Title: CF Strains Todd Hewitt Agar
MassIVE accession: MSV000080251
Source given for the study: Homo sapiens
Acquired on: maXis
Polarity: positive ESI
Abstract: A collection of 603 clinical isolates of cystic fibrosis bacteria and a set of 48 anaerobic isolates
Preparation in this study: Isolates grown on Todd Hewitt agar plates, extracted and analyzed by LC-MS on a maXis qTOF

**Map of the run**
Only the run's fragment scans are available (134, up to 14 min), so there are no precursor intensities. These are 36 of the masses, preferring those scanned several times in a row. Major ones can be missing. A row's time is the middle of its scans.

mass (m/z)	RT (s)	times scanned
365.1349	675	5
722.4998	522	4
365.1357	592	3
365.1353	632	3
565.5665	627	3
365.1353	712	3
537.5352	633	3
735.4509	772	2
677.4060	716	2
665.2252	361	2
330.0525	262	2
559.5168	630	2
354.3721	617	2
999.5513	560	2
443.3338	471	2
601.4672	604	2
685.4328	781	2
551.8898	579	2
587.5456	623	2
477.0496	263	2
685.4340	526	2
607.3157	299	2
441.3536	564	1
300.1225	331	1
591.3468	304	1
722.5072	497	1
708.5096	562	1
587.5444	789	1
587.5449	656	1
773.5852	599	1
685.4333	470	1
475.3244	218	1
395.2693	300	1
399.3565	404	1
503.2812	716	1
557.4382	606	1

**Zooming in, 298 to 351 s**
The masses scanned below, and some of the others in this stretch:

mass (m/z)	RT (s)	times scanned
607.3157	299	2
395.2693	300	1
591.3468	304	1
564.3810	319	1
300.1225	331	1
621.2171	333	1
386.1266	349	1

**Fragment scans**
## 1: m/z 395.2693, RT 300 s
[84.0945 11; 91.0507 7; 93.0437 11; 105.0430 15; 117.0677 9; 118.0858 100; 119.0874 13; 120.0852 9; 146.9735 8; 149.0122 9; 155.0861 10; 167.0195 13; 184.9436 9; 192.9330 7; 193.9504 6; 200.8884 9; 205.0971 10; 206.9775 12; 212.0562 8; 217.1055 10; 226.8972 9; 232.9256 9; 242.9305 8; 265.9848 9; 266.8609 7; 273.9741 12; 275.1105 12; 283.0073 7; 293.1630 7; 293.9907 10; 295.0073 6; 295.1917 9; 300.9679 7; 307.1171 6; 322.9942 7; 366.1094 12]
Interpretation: Best ion formula, uncertain: C25H35N2O2+. (p = 0.52).
Annotated peaks: 293.1630: C19H21N2O+ (loss of C6H14O); 205.0971: C11H13N2O2+ (loss of C14H22); 155.0861: C12H11+; 118.0858: C5H12NO2+; 105.0430: C6H5N2+; 93.0437: C5H5N2+; 91.0507: C2H7N2O2+

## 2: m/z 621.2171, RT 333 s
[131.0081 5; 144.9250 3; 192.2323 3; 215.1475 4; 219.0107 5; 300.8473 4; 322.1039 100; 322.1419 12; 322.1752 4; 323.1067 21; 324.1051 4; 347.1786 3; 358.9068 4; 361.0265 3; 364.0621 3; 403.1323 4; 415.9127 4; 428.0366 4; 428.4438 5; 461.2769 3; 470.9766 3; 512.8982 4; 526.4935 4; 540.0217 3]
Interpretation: Best ion formula, uncertain: C34H34N2NaO8+. This ion alone may not settle the call. (p = 0.73).
Annotated peaks: 219.0107: C5H8NaO8+; 131.0081: C3H3N2O4+

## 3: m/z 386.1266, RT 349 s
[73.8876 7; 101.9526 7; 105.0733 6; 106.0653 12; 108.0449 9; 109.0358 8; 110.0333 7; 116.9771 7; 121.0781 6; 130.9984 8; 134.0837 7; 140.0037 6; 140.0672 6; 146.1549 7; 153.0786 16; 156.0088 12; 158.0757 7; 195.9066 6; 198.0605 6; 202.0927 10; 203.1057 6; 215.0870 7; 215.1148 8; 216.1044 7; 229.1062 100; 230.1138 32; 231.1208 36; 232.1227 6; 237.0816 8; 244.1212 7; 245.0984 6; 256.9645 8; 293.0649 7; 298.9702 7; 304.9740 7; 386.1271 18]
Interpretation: C18H20N5O3S+; most likely C18H19N5O3S as [M+H]+. No structure assigned. This scan alone may not settle the call. (p = 0.76).
Annotated peaks: 386.1271: C18H20N5O3S+ precursor; 293.0649: C15H9N4O3+; 245.0984: C15H17OS+ (loss of C3H3N5O2); 231.1208: C15H19S+ (loss of C3HN5O3); 229.1062: C12H13N4O+ (loss of C6H7NO2S); 215.1148: C8H15N4O3+ (loss of C10H5NS); 215.0870: C14H15S+ (loss of C4H5N5O3); 203.1057: C13H15O2+ (loss of C5H5N5OS); 202.0927: C6H12N5O3+ (loss of C12H8S); 198.0605: C6H8N5O3+ (loss of C12H12S); 121.0781: C4H13N2S+; 110.0333: C4H4N3O+; 108.0449: C6H6NO+; 106.0653: C7H8N+; 105.0733: C5H13S+

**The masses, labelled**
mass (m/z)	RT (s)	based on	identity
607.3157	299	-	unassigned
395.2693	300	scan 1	tentatively C25H35N2O2+
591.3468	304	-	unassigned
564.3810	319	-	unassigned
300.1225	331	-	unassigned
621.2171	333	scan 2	tentatively C34H34N2NaO8+
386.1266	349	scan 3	probably C18H19N5O3S [M+H]+